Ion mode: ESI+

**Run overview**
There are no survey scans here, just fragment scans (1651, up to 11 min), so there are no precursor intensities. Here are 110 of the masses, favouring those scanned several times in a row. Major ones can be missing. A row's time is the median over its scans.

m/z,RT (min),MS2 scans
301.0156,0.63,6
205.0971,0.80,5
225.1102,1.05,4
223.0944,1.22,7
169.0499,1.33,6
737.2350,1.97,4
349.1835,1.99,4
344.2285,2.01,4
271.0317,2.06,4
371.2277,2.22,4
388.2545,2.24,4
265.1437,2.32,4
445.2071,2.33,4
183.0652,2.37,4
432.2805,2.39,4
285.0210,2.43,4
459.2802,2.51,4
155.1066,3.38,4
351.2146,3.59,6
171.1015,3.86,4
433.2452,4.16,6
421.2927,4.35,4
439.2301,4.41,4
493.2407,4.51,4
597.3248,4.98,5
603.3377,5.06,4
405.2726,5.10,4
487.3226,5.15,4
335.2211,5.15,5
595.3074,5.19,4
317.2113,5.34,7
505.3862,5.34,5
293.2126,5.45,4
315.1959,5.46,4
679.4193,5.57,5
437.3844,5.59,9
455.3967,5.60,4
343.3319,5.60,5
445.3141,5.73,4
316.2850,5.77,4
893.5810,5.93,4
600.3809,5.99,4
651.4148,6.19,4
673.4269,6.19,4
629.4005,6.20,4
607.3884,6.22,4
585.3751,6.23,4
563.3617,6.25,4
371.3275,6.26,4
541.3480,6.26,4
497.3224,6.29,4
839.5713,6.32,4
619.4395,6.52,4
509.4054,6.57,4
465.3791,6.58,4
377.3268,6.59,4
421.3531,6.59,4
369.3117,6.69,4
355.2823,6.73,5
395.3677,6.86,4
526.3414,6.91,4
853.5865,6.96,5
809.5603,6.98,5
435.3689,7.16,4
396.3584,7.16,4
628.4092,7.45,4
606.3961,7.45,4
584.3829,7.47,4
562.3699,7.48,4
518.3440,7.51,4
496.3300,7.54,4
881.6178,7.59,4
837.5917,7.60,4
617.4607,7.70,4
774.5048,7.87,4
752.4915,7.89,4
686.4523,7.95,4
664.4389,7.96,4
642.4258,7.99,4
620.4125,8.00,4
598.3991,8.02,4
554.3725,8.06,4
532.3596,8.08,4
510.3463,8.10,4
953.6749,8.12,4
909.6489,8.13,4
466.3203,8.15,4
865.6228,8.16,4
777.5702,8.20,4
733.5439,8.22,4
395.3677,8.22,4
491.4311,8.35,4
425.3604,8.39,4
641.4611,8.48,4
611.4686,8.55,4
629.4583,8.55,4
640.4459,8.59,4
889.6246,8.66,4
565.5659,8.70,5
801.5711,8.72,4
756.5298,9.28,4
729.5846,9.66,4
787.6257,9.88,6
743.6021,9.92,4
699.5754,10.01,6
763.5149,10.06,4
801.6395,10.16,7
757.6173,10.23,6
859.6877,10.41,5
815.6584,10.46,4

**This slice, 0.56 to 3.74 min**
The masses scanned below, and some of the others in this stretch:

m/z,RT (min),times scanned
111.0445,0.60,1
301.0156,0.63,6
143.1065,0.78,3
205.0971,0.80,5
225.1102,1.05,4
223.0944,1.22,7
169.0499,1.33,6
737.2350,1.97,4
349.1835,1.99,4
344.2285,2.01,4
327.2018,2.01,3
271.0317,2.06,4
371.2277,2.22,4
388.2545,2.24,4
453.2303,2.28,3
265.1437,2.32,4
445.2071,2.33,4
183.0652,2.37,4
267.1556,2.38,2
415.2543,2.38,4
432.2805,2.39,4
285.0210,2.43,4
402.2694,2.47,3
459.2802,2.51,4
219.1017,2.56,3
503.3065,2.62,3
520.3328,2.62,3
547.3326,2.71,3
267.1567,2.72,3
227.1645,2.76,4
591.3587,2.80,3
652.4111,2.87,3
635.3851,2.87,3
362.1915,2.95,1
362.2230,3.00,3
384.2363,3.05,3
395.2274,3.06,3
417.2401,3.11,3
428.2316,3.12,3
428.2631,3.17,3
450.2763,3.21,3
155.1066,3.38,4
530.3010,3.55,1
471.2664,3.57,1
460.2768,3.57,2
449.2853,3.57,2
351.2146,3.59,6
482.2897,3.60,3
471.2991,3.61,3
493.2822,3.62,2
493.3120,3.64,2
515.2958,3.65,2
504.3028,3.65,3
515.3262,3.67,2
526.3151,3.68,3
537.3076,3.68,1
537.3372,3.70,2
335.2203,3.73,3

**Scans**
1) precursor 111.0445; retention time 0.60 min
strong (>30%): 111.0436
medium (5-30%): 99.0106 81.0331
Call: The ion is C6H7O2+. A better scan would help confirm this.

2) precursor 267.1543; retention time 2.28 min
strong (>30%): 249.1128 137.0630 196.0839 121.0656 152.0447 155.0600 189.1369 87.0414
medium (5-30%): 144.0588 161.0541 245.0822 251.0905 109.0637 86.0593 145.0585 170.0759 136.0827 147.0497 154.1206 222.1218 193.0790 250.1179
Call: By mass alone: 152.0447 C6H6N3O2+, 86.0593 C4H8NO+. No formula scored well. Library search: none.

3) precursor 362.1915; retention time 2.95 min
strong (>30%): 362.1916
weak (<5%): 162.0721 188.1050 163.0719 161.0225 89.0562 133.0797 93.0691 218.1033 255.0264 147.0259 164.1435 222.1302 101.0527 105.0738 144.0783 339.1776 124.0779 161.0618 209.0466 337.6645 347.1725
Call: By mass alone: 164.1435 C11H18N+, 93.0691 C7H9+. No formula scored well. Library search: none.

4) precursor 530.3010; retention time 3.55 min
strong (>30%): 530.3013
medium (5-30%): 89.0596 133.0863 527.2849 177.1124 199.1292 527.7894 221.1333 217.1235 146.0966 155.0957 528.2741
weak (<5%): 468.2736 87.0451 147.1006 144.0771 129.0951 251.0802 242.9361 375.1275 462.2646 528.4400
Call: By mass alone: 146.0966 C10H12N+, 89.0596 C4H9O2+. Often a marker: 89.0596 (polyethylene glycol unit); isomers are possible. No formula scored well. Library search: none.

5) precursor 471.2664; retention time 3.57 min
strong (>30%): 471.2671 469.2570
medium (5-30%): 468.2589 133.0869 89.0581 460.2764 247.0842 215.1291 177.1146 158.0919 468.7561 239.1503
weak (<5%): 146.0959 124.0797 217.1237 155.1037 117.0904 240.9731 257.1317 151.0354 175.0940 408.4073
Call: By mass alone: 158.0919 C6H12N3O2+, 146.0959 C10H12N+. No formula scored well. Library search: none.

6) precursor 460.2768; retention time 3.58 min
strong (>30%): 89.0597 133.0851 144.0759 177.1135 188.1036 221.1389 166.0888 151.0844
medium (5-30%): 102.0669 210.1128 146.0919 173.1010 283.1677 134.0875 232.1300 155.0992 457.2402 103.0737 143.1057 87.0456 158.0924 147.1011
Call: By mass alone: 146.0919 C5H12N3O2+, 144.0759 C5H10N3O2+, 89.0597 C4H9O2+. Often a marker: 89.0597 (polyethylene glycol unit); isomers are possible. No formula scored well. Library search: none.

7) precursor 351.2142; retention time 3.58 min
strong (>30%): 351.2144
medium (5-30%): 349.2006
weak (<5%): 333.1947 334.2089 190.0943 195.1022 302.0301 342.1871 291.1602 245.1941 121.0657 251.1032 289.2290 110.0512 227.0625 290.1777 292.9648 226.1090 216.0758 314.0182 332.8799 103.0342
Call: Best ion formula, uncertain: C18H32NaO5+. A better scan would help confirm this.

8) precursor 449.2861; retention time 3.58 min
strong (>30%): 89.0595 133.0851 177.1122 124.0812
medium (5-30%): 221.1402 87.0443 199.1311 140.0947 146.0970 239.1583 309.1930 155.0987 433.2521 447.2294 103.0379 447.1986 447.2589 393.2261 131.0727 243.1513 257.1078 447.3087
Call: By mass alone: 89.0595 C4H9O2+, 87.0443 C4H7O2+. Often a marker: 89.0595 (polyethylene glycol unit); isomers are possible. No formula scored well. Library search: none.

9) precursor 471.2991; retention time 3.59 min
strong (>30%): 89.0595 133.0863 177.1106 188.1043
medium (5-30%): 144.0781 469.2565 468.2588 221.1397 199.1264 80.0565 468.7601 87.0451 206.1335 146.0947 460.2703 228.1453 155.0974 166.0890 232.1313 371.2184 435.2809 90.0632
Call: Best ion formula, uncertain: C21H44NO10+. What was isolated is the M+1 isotope of that ion.

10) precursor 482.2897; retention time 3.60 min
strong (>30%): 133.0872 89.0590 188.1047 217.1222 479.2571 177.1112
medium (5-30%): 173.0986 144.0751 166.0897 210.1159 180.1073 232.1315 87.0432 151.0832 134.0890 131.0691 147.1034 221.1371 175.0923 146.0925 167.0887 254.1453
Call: Best ion formula, uncertain: C29H40NO5+.
Peak assignments:
  m/z 87.0432 C4H7O2+
  m/z 131.0691 C6H11O3+
  m/z 147.1034 C10H13N+•
  m/z 217.1222 C14H17O2+

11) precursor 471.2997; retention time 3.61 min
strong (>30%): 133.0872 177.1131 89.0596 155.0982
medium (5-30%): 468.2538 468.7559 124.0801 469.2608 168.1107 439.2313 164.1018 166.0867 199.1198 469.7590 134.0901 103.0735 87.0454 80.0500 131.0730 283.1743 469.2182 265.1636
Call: By mass alone: 166.0867 C9H12NO2+, 89.0596 C4H9O2+, 80.0500 C5H6N+. Often a marker: 89.0596 (polyethylene glycol unit); isomers are possible. No formula scored well. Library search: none.

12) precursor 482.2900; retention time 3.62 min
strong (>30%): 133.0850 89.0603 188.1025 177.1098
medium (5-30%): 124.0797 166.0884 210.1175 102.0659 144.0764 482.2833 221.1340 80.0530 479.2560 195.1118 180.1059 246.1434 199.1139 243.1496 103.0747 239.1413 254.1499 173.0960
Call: By mass alone: 144.0764 C5H10N3O2+, 102.0659 C3H8N3O+, 89.0603 C4H9O2+. Often a marker: 89.0603 (polyethylene glycol unit); isomers are possible. No formula scored well. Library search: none.

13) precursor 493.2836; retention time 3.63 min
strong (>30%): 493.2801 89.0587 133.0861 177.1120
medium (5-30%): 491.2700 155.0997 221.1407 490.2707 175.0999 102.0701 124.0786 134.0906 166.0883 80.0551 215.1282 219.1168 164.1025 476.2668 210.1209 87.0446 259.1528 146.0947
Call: By mass alone: 87.0446 C4H7O2+. No formula scored well. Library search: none.

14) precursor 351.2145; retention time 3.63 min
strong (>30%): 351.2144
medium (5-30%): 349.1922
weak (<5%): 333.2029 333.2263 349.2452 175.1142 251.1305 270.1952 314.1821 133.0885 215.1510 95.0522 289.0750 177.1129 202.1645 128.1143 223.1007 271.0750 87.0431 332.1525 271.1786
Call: Best ion formula, uncertain: C20H31O5+. A better scan would help confirm this.

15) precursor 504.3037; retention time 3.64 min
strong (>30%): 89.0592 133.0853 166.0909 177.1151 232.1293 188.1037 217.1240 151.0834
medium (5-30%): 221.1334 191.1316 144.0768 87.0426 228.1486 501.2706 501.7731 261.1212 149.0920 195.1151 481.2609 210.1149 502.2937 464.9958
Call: Best ion formula, uncertain: C21H46NO12+. A better scan would help confirm this.

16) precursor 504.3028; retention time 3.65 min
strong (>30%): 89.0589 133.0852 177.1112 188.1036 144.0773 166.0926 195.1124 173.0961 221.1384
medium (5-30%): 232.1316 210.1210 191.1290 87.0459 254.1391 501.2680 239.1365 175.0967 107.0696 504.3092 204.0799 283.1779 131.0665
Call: Best ion formula, uncertain: C21H46NO12+. A better scan would help confirm this.
Peak assignments:
  m/z 89.0589 C4H9O2+
  m/z 107.0696 C4H11O3+
  m/z 173.0961 C12H13O+
  m/z 175.0967 C8H15O4+
  m/z 204.0799 C15H10N+
  m/z 221.1384 C10H21O5+
  m/z 254.1391 C13H20NO4+

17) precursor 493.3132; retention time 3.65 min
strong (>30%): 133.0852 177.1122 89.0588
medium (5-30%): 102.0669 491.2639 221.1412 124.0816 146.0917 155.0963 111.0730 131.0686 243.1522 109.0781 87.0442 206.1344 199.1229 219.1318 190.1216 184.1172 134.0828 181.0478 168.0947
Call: By mass alone: 146.0917 C5H12N3O2+, 87.0442 C4H7O2+. No formula scored well. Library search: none.

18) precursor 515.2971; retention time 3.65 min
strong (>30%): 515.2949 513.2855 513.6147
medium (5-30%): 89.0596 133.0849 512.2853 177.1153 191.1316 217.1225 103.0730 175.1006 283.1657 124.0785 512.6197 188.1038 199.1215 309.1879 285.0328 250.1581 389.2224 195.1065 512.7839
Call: By mass alone: 89.0596 C4H9O2+. Often a marker: 89.0596 (polyethylene glycol unit); isomers are possible. No formula scored well. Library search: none.

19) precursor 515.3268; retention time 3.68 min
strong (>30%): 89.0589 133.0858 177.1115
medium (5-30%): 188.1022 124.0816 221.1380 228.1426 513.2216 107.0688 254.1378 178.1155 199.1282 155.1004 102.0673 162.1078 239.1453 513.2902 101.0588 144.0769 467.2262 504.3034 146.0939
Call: By mass alone: 89.0589 C4H9O2+. Often a marker: 89.0589 (polyethylene glycol unit); isomers are possible. No formula scored well. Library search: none.

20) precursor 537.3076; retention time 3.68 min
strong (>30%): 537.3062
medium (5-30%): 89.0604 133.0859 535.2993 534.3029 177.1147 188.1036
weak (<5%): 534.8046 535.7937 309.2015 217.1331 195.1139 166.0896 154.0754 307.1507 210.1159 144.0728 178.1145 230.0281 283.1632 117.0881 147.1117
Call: No formula scored well. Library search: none.

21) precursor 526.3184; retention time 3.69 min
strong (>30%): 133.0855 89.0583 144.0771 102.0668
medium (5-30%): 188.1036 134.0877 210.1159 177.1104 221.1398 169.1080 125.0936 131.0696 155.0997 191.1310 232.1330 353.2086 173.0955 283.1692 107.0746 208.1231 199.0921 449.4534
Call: By mass alone: 169.1080 C7H13N4O+. No formula scored well. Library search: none.

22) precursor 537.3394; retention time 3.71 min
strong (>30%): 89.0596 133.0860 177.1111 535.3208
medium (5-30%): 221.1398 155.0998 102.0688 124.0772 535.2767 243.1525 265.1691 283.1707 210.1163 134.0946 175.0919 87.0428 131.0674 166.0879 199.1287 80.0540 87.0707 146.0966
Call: Best ion formula, uncertain: C27H54O6PS+. A better scan would help confirm this.

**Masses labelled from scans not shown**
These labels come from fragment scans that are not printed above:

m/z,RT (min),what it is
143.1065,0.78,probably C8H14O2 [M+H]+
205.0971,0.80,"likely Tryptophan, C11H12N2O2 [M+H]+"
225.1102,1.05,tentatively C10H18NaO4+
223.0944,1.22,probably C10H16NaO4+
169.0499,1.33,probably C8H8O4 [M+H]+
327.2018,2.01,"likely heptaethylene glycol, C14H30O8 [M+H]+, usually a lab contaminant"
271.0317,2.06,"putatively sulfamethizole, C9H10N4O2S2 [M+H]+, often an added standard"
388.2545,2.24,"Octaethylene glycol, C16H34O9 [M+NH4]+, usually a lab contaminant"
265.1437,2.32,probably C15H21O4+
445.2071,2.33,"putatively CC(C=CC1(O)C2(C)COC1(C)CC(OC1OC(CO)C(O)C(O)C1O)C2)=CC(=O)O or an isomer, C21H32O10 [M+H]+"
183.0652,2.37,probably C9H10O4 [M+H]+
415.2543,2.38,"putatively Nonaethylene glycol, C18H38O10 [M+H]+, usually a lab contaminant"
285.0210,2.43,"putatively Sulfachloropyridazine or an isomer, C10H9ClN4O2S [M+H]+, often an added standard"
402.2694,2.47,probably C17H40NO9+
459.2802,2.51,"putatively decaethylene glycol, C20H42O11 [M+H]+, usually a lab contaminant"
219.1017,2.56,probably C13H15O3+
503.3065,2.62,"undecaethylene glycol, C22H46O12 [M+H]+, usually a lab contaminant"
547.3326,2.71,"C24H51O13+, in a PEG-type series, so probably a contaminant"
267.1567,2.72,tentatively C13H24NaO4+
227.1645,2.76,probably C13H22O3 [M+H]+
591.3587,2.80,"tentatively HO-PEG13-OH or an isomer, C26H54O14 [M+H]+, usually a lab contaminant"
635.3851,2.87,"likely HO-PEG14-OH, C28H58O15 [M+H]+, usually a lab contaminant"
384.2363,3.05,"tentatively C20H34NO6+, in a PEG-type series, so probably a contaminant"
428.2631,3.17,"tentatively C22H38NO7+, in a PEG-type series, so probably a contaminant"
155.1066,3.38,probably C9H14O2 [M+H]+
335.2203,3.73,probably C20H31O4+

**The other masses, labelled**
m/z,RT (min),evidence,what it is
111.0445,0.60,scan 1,probably C6H7O2+
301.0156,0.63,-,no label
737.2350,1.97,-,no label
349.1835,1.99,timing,"probably [M+Na]+ of the molecule that gives 327.2018 (likely heptaethylene glycol), usually a lab contaminant"
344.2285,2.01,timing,"probably [M+NH4]+ of the molecule that gives 327.2018 (likely heptaethylene glycol), usually a lab contaminant"
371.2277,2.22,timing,"probably [M+H]+ of the molecule that gives 388.2545 (Octaethylene glycol), usually a lab contaminant"
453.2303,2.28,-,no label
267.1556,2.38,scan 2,no label
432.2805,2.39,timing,"probably [M+NH4]+ of the molecule that gives 415.2543 (putatively Nonaethylene glycol), usually a lab contaminant"
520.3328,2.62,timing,"probably [M+NH4]+ of the molecule that gives 503.3065 (undecaethylene glycol), usually a lab contaminant"
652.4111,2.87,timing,"probably [M+NH4]+ of the molecule that gives 635.3851 (likely HO-PEG14-OH), usually a lab contaminant"
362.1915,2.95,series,"likely a PEG-type polymer or detergent, in a series 44.026 Da apart in neutral mass"
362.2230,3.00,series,"likely a PEG-type polymer or detergent, in a series 44.026 Da apart in neutral mass"
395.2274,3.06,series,"likely a PEG-type polymer or detergent, in a series 44.026 Da apart in neutral mass"
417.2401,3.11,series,"likely a PEG-type polymer or detergent, in a series 44.026 Da apart in neutral mass"
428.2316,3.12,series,"likely a PEG-type polymer or detergent, in a series 44.026 Da apart in neutral mass"
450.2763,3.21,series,"likely a PEG-type polymer or detergent, in a series 44.026 Da apart in neutral mass"
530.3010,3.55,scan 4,no label
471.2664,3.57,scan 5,no label
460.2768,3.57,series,"likely a PEG-type polymer or detergent, in a series 44.026 Da apart in neutral mass"
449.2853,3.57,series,"likely a PEG-type polymer or detergent, in a series 44.026 Da apart in neutral mass"
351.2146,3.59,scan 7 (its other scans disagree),tentatively C18H32NaO5+
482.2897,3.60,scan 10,"tentatively C29H40NO5+, in a PEG-type series, so probably a contaminant"
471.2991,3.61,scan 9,"perhaps an isotope peak of C21H44NO10+, in a PEG-type series, so probably a contaminant"
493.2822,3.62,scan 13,no label
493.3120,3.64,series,"likely a PEG-type polymer or detergent, in a series 44.026 Da apart in neutral mass"
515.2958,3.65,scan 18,no label
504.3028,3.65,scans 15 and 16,"tentatively C21H46NO12+, in a PEG-type series, so probably a contaminant"
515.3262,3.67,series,"likely a PEG-type polymer or detergent, in a series 44.026 Da apart in neutral mass"
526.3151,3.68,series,"likely a PEG-type polymer or detergent, in a series 44.026 Da apart in neutral mass"
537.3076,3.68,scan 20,no label
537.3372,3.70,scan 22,tentatively C27H54O6PS+

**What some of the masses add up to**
- At 2.01 min, 3 masses probably come from one molecule, likely heptaethylene glycol (C14H30O8), usually a lab contaminant: 327.2018 [M+H]+, 349.1835 [M+Na]+ and 344.2285 [M+NH4]+.
- At 2.24 min, 2 masses probably come from one molecule, Octaethylene glycol (C16H34O9), usually a lab contaminant: 388.2545 [M+NH4]+ and 371.2277 [M+H]+.
- At 2.38 min, 2 masses probably come from one molecule, putatively Nonaethylene glycol (C18H38O10), usually a lab contaminant: 415.2543 [M+H]+ and 432.2805 [M+NH4]+.
- At 2.62 min, 2 masses probably come from one molecule, undecaethylene glycol (C22H46O12), usually a lab contaminant: 503.3065 [M+H]+ and 520.3328 [M+NH4]+.
- At 2.87 min, 2 masses probably come from one molecule, likely HO-PEG14-OH (C28H58O15), usually a lab contaminant: 635.3851 [M+H]+ and 652.4111 [M+NH4]+.